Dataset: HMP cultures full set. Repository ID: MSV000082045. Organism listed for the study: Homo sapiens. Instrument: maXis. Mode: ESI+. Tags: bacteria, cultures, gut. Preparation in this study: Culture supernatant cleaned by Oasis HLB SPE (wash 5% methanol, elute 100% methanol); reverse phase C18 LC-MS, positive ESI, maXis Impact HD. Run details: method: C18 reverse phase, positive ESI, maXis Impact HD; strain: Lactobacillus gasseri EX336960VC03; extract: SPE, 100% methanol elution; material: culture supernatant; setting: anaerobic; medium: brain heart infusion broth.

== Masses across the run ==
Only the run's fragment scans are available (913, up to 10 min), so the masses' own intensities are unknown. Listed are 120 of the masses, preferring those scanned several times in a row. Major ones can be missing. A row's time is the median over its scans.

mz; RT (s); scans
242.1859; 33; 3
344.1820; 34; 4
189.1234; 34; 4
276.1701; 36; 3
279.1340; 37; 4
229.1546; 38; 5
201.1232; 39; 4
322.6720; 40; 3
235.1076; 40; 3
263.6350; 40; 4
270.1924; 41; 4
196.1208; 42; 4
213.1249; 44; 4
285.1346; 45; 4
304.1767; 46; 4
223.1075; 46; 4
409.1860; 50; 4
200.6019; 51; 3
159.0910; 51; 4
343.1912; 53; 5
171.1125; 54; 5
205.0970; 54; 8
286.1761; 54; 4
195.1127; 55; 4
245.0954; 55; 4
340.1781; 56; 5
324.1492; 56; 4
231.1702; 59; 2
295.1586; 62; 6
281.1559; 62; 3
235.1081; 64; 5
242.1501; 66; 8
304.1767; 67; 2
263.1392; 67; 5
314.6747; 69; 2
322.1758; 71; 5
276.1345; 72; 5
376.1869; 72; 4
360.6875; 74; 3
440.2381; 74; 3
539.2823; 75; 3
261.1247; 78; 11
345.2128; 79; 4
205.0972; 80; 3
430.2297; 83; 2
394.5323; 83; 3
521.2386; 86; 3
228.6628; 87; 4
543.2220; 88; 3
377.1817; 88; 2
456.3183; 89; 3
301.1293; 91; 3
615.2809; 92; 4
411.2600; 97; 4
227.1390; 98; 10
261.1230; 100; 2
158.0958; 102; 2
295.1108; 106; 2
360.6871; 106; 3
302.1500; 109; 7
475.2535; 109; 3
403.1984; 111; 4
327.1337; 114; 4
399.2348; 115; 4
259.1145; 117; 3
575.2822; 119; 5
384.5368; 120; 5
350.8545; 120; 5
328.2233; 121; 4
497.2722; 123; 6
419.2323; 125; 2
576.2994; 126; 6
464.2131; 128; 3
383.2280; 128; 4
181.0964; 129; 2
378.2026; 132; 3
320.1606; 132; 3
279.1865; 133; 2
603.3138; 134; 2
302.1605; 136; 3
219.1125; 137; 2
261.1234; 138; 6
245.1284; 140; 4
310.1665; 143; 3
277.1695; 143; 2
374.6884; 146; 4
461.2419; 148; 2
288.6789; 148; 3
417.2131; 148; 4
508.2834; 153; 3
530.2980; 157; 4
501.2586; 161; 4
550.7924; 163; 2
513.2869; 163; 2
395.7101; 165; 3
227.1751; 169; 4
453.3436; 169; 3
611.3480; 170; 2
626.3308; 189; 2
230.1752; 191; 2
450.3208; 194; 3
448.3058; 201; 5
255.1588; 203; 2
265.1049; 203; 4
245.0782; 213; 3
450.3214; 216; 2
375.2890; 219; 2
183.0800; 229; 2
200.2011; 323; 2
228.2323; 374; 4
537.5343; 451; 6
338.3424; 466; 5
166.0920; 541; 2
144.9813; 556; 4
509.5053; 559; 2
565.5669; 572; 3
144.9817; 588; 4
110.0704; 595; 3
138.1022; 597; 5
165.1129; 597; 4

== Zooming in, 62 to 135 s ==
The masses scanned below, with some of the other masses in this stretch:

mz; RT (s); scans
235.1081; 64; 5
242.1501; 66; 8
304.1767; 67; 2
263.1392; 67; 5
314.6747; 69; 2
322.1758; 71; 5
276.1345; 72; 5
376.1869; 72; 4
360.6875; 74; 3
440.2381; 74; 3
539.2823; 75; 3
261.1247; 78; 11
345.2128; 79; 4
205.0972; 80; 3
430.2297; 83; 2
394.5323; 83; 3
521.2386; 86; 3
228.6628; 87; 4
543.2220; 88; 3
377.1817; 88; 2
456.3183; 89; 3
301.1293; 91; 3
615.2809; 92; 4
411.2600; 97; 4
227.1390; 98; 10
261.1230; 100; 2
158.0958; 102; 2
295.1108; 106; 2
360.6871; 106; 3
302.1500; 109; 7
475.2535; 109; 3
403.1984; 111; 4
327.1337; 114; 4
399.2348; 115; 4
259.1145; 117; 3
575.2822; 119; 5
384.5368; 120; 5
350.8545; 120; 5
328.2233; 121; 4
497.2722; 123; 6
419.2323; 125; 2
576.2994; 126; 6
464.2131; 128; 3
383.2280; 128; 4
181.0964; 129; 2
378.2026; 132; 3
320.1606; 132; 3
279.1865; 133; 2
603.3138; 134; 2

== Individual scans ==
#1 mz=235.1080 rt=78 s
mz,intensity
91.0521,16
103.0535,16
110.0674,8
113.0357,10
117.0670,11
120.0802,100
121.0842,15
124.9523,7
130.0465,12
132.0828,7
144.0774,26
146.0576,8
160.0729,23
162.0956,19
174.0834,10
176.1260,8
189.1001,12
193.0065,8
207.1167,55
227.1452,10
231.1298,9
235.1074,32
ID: The ion is C12H15N2O3+. A better scan would help confirm this.

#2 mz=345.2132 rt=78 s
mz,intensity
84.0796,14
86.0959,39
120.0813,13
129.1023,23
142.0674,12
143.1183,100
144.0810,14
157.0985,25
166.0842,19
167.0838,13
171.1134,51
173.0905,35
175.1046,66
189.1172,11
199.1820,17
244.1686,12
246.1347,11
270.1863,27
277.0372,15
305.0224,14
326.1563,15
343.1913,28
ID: Ion formula probably C15H29N4O5+. A better scan would help confirm this.

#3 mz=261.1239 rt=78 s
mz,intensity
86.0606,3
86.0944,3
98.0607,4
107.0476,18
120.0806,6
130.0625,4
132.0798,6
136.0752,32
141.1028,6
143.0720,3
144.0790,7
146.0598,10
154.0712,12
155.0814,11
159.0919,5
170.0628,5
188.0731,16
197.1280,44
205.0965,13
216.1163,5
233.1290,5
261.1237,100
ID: The ion is C14H17N2O3+. A better scan would help confirm this. Confidence 0.95.
Peaks: 261.1237 C14H17N2O3+ precursor | 205.0965 C11H13N2O2+ | 159.0919 C10H11N2+ | 155.0814 C7H11N2O2+ | 146.0598 C9H8NO+ | 136.0752 C8H10NO+ | 132.0798 C9H10N+ | 107.0476 C7H7O+ | 98.0607 C5H8NO+ | 86.0606 C4H8NO+

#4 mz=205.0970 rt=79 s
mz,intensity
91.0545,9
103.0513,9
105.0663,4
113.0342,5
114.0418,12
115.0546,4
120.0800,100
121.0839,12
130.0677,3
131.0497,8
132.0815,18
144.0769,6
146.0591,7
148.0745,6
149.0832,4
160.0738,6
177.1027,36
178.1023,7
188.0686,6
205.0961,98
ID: Tentatively O=C1CNC(=O)C(Cc2ccccc2)N1 or a related isomer (C11H12N2O2, [M+H]+). Confidence 0.55. Likely class: Carboxylic acids and derivatives.
Peaks: 205.0961 C11H13N2O2+ precursor | 188.0686 C11H10NO2+ | 148.0745 C9H10NO+ | 146.0591 C9H8NO+ | 115.0546 C9H7+ | 113.0342 C4H5N2O2+ | 105.0663 C3H9N2O2+ | 91.0545 C7H7+

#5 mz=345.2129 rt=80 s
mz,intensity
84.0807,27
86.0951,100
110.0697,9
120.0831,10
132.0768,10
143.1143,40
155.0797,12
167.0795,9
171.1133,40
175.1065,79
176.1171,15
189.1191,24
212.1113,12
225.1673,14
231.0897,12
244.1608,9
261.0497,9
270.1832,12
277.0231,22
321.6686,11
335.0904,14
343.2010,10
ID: Ion formula probably C15H29N4O5+. Confidence 0.58.
Peaks: 176.1171 C10H14N3+ | 175.1065 C7H15N2O3+ | 155.0797 C7H11N2O2+ | 132.0768 C4H10N3O2+ | 110.0697 C5H8N3+ | 86.0951 C5H12N+ | 84.0807 C5H10N+

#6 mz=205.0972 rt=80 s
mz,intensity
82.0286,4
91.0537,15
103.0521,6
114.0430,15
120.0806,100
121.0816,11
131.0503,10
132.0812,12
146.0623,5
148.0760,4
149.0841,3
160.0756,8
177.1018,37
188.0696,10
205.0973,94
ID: Tentatively O=C1CNC(=O)C(Cc2ccccc2)N1 or a related isomer (C11H12N2O2, [M+H]+). Confidence 0.55. Likely class: Carboxylic acids and derivatives.
Peaks: 205.0973 C11H13N2O2+ precursor | 188.0696 C11H10NO2+ | 177.1018 C10H13N2O+ | 160.0756 C10H10NO+ | 148.0760 C9H10NO+ | 132.0812 C9H10N+ | 91.0537 C7H7+ | 82.0286 C4H4NO+

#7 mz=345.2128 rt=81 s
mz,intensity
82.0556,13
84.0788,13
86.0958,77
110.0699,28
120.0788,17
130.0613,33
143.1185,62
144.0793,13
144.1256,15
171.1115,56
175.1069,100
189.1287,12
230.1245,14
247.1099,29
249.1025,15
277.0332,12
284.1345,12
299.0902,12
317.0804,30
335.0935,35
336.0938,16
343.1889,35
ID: Ion formula probably C15H29N4O5+. Confidence 0.52.
Peaks: 284.1345 C13H20N2O5+• | 175.1069 C7H15N2O3+ | 171.1115 C8H15N2O2+ | 144.0793 C10H10N+ | 130.0613 C4H8N3O2+ | 110.0699 C5H8N3+ | 86.0958 C5H12N+

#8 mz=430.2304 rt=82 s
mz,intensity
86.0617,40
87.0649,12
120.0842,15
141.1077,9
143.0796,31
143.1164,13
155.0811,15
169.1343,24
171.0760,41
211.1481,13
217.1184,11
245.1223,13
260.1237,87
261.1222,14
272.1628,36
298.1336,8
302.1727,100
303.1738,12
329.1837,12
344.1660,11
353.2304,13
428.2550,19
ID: Ion C18H32N5O7+, likely [M+H]+ of C18H31N5O7; structure open. Confidence 0.90. Likely class: Carboxylic acids and derivatives. A better scan would help confirm this.
Peaks: 344.1660 C14H24N4O6+• | 298.1336 C8H20N5O7+ | 260.1237 C10H18N3O5+ | 245.1223 C9H17N4O4+ | 217.1184 C9H17N2O4+ | 171.0760 C7H11N2O3+ | 155.0811 C7H11N2O2+ | 143.1164 C7H15N2O+

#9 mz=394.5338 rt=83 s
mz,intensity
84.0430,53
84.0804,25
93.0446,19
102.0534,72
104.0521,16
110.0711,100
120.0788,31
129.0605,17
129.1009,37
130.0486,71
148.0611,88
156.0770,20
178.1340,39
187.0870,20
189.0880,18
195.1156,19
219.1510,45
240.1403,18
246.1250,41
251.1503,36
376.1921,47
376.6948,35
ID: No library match. Formula: undetermined. Low-mass fragments fit 130.0486 C5H8NO3+, 84.0804 C5H10N+. Commonly read as 84.0804 (lysine or pipecolate immonium), though other structures fit.

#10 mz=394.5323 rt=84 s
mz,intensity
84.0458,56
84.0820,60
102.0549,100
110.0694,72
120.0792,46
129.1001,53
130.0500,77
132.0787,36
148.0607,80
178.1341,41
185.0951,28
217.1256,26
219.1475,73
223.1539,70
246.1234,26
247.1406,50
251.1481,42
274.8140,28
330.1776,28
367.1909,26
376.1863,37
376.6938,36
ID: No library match. Formula: undetermined. Low-mass fragments fit 130.0500 C5H8NO3+, 102.0549 C4H8NO2+.

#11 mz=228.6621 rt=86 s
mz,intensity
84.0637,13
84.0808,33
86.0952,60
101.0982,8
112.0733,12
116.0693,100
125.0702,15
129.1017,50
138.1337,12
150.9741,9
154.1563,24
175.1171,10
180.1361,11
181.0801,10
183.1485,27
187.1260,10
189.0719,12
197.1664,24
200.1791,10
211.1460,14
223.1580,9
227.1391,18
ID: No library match. Formula: undetermined.

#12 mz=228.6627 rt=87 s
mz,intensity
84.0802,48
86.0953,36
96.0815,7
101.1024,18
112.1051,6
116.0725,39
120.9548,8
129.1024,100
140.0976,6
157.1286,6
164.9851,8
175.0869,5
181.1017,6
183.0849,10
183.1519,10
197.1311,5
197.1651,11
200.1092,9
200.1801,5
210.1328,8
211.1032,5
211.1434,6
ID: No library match. Formula: undetermined.

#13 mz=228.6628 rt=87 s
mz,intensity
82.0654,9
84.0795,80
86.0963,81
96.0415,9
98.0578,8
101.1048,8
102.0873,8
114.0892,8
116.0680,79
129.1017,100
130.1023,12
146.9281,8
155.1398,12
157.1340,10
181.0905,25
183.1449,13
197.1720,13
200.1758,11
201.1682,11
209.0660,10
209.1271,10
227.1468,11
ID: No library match. Formula: undetermined.

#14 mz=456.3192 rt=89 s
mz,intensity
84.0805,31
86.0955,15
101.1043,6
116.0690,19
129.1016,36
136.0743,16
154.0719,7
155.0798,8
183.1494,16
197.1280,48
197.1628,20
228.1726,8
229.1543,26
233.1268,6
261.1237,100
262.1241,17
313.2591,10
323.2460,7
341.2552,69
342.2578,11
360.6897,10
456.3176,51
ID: Ion C22H42N5O5+, likely [M+H]+ of C22H41N5O5; structure open. Confidence 0.79.
Peaks: 456.3176 C22H42N5O5+ precursor | 313.2591 C16H33N4O2+ | 233.1268 C13H17N2O2+ | 229.1543 C11H21N2O3+ | 228.1726 C16H22N+ | 197.1280 C10H17N2O2+ | 183.1494 C10H19N2O+ | 154.0719 C5H8N5O+ | 136.0743 C8H10NO+ | 129.1016 C6H13N2O+ | 86.0955 C5H12N+ | 84.0805 C5H10N+

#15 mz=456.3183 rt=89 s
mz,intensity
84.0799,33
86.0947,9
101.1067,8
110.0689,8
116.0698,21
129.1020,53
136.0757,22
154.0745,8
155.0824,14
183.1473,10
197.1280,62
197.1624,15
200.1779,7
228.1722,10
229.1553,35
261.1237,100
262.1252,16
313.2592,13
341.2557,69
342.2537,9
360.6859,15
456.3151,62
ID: Ion C22H42N5O5+, likely [M+H]+ of C22H41N5O5; structure open. Confidence 0.80.
Peaks: 456.3151 C22H42N5O5+ precursor | 342.2537 C21H32N3O+ | 313.2592 C16H33N4O2+ | 229.1553 C14H19N3+• | 228.1722 C16H22N+ | 197.1280 C10H17N2O2+ | 136.0757 C8H10NO+ | 129.1020 C6H13N2O+ | 116.0698 C5H10NO2+ | 101.1067 C5H13N2+ | 84.0799 C5H10N+

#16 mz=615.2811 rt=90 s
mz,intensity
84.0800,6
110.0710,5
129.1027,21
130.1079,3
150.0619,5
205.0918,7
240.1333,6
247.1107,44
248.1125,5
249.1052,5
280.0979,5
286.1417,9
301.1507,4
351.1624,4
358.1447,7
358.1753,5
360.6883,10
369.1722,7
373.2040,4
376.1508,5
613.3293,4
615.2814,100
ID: Ion C26H43N6O9S+, likely [M+H]+ of C26H42N6O9S; structure open. Confidence 0.75.
Peaks: 615.2814 C26H43N6O9S+ precursor | 358.1447 C20H24NO3S+ | 280.0979 C14H18NO3S+ | 249.1052 C13H17N2OS+ | 240.1333 C11H18N3O3+ | 205.0918 C6H13N4O4+ | 129.1027 C6H13N2O+ | 110.0710 C5H8N3+ | 84.0800 C5H10N+

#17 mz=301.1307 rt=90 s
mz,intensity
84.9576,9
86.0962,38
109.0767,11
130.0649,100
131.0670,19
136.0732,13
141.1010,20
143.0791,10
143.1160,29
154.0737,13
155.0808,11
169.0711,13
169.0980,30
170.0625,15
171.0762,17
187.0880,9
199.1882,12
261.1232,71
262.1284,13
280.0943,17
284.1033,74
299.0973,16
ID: Ion formula probably C15H17N4O3+. A better scan would help confirm this. Confidence 0.58.
Peaks: 284.1033 C15H14N3O3+ | 261.1232 C14H17N2O3+ | 171.0762 C7H11N2O3+ | 169.0711 C6H9N4O2+ | 155.0808 C7H11N2O2+ | 154.0737 C7H10N2O2+• | 141.1010 C7H13N2O+ | 136.0732 C6H8N4+• | 130.0649 C9H8N+ | 86.0962 C5H12N+

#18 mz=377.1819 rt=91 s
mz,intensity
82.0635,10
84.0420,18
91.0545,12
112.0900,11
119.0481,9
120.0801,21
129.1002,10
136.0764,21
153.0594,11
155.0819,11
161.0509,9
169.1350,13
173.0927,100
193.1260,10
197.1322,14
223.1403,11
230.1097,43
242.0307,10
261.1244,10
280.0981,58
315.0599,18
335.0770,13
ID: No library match. Formula: undetermined. Low-mass fragments fit 91.0545 C7H7+.

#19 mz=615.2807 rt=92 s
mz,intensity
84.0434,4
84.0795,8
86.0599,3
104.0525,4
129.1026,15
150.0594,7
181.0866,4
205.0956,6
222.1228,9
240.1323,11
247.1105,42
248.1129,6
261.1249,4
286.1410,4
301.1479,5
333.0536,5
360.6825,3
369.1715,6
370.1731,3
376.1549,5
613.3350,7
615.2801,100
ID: Ion C26H43N6O9S+, likely [M+H]+ of C26H42N6O9S; structure open. A better scan would help confirm this. Confidence 0.75.
Peaks: 615.2801 C26H43N6O9S+ precursor | 240.1323 C11H18N3O3+ | 222.1228 C11H16N3O2+ | 205.0956 C11H13N2O2+ | 129.1026 C6H13N2O+ | 104.0525 C4H10NS+ | 86.0599 C4H8NO+ | 84.0795 C5H10N+ | 84.0434 C4H6NO+

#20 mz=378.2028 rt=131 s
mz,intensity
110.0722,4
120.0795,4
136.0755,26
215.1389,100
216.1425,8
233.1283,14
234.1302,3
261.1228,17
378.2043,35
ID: Likely Tyr-Pro-Val, CC(C)C(NC(=O)C1CCCN1C(=O)C(N)Cc1ccc(O)cc1)C(=O)O or a close isomer (C19H27N3O5, [M+H]+). Confidence 0.72.
Peaks: 378.2043 C19H28N3O5+ precursor | 261.1228 C14H17N2O3+ | 233.1283 C13H17N2O2+ | 215.1389 C10H19N2O3+ | 136.0755 C8H10NO+

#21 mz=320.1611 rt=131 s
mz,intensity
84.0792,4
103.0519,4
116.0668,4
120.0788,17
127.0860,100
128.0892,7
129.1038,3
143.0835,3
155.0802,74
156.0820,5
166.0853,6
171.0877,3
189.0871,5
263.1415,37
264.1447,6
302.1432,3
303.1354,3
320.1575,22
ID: Ion C16H22N3O4+, likely [M+H]+ of C16H21N3O4; structure open. A better scan would help confirm this. Confidence 0.71.
Chance of each structure for C16H21N3O4 [M+H]+: 9% Gly-Pro-Phe, NCC(=O)N1CCCC1C(=O)NC(Cc1ccccc1)C(=O)O | 3% NC(=O)C1CCN(C(=O)NC(Cc2ccccc2)C(=O)O)CC1 | 88% none of these
Peaks: 320.1575 C16H22N3O4+ precursor | 189.0871 C7H13N2O4+ | 166.0853 C9H12NO2+ | 155.0802 C7H11N2O2+ | 127.0860 C6H11N2O+

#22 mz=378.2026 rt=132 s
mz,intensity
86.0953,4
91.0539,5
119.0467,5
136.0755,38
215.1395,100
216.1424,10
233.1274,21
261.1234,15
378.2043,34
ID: Likely Tyr-Pro-Val, CC(C)C(NC(=O)C1CCCN1C(=O)C(N)Cc1ccc(O)cc1)C(=O)O or a close isomer (C19H27N3O5, [M+H]+). Confidence 0.72.
Peaks: 378.2043 C19H28N3O5+ precursor | 261.1234 C14H17N2O3+ | 233.1274 C13H17N2O2+ | 215.1395 C13H17N3+• | 136.0755 C8H10NO+ | 91.0539 C7H7+

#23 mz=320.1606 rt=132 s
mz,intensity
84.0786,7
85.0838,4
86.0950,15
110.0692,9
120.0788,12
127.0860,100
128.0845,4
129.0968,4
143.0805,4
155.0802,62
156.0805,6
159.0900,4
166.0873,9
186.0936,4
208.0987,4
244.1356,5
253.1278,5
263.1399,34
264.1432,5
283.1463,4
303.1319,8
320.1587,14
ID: Likely Gly-Pro-Phe, NCC(=O)N1CCCC1C(=O)NC(Cc1ccccc1)C(=O)O or a close isomer (C16H21N3O4, [M+H]+). Confidence 0.71.
Peaks: 320.1587 C16H22N3O4+ precursor | 303.1319 C16H19N2O4+ | 156.0805 C11H10N+ | 155.0802 C7H11N2O2+ | 127.0860 C6H11N2O+ | 86.0950 C5H12N+

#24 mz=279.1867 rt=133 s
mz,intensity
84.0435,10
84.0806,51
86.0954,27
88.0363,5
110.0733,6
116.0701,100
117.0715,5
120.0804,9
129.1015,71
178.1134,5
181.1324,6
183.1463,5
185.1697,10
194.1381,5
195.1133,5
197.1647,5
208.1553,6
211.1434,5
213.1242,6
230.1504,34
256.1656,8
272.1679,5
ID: Ion formula probably C19H23N2+. A better scan would help confirm this. Much of the strong signal is not assigned to this ion.

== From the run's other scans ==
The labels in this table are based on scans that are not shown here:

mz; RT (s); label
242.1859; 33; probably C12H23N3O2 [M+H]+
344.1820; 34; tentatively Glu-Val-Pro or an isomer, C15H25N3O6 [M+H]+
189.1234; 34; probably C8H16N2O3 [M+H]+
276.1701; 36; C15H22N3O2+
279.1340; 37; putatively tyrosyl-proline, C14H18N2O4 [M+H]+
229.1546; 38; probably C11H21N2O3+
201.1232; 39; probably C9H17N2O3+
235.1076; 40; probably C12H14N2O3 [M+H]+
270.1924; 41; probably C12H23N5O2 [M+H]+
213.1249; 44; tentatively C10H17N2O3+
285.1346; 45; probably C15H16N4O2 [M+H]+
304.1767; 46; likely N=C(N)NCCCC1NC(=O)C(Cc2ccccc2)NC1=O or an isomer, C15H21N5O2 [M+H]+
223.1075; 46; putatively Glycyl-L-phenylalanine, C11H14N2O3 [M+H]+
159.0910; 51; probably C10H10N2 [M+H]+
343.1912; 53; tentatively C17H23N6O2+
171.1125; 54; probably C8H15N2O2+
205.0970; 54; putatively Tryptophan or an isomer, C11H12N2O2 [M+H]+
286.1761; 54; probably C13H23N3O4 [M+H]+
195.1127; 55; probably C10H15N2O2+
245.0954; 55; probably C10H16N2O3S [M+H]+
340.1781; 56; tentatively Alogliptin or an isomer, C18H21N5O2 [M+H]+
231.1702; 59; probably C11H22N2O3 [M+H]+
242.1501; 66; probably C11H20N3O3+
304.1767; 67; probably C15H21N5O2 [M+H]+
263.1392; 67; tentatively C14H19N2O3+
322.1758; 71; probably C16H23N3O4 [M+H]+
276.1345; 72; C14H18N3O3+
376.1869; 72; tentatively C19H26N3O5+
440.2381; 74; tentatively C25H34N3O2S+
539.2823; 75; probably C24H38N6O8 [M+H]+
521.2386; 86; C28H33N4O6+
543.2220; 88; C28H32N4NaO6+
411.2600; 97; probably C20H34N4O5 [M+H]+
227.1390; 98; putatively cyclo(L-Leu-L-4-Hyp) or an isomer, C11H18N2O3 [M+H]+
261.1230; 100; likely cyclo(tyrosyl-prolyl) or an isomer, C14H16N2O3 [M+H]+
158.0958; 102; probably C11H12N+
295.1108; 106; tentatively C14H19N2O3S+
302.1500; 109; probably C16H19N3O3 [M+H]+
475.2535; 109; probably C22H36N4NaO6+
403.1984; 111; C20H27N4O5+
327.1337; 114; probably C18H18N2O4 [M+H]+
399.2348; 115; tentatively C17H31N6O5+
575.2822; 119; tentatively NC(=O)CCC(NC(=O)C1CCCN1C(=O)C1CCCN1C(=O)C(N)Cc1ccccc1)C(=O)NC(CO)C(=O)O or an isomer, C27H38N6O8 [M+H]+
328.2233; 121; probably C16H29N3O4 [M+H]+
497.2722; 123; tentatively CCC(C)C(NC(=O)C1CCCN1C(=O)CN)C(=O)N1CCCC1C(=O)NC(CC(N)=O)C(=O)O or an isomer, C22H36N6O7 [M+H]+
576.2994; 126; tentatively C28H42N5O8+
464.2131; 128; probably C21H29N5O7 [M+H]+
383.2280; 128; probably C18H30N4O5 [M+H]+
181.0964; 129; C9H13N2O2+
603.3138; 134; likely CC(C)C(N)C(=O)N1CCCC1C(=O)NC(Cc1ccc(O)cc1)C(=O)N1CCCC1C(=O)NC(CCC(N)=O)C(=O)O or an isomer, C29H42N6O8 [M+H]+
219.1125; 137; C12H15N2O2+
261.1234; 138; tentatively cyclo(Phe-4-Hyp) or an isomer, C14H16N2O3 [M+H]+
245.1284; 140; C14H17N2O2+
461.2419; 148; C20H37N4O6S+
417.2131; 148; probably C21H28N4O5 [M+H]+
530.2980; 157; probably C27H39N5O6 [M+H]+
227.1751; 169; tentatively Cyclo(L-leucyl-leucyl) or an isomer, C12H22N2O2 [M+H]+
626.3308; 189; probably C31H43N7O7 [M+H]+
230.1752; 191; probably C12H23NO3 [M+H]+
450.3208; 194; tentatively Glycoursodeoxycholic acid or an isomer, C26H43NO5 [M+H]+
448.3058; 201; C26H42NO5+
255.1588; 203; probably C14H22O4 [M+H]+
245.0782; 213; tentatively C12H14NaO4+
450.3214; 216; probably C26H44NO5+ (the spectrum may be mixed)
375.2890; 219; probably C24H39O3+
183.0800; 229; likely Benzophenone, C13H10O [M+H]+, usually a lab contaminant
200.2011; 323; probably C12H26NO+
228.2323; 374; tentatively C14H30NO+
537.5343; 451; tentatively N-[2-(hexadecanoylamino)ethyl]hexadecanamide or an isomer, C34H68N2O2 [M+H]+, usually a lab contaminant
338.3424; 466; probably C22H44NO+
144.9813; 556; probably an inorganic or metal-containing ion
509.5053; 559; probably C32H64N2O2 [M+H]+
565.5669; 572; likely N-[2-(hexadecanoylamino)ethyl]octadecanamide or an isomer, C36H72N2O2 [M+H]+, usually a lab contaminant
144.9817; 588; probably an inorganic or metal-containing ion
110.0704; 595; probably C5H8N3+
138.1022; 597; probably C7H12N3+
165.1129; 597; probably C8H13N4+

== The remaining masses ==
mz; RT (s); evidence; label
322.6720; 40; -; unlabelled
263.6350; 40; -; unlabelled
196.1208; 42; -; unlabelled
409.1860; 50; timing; probably [2M+H]+ of the molecule that gives 205.0970 (putatively Tryptophan or an isomer)
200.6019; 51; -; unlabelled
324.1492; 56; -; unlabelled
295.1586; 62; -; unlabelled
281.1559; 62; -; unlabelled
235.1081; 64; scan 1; probably C12H15N2O3+
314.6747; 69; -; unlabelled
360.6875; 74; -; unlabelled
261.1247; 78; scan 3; probably C14H17N2O3+
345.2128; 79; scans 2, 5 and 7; tentatively C15H29N4O5+
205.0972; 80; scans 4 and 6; tentatively O=C1CNC(=O)C(Cc2ccccc2)N1 or an isomer, C11H12N2O2 [M+H]+
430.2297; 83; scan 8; probably C18H31N5O7 [M+H]+
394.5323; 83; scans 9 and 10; unlabelled
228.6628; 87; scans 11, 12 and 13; unlabelled
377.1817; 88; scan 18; unlabelled
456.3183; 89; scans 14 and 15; probably C22H41N5O5 [M+H]+
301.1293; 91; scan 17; tentatively C15H17N4O3+
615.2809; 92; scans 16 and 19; probably C26H42N6O9S [M+H]+
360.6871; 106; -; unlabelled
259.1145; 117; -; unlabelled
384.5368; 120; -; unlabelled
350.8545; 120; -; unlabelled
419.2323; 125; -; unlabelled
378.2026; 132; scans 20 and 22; likely Tyr-Pro-Val or an isomer, C19H27N3O5 [M+H]+
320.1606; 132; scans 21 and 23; likely Gly-Pro-Phe or an isomer, C16H21N3O4 [M+H]+
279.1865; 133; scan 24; tentatively C19H23N2+ (the spectrum may be mixed)
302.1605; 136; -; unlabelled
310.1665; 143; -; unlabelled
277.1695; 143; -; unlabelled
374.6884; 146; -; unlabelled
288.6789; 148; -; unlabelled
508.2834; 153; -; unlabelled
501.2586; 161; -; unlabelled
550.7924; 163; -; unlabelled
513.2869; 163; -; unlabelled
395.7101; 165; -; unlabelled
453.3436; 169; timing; probably [2M+H]+ of the molecule that gives 227.1751 (tentatively Cyclo(L-leucyl-leucyl) or an isomer)
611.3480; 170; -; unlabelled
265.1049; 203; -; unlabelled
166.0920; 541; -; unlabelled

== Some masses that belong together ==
- At 54 s, 2 masses probably come from one molecule, putatively Tryptophan or an isomer (C11H12N2O2): 205.0970 [M+H]+ and 409.1860 [2M+H]+.
- At 169 s, 2 masses probably come from one molecule, tentatively Cyclo(L-leucyl-leucyl) or an isomer (C12H22N2O2): 227.1751 [M+H]+ and 453.3436 [2M+H]+.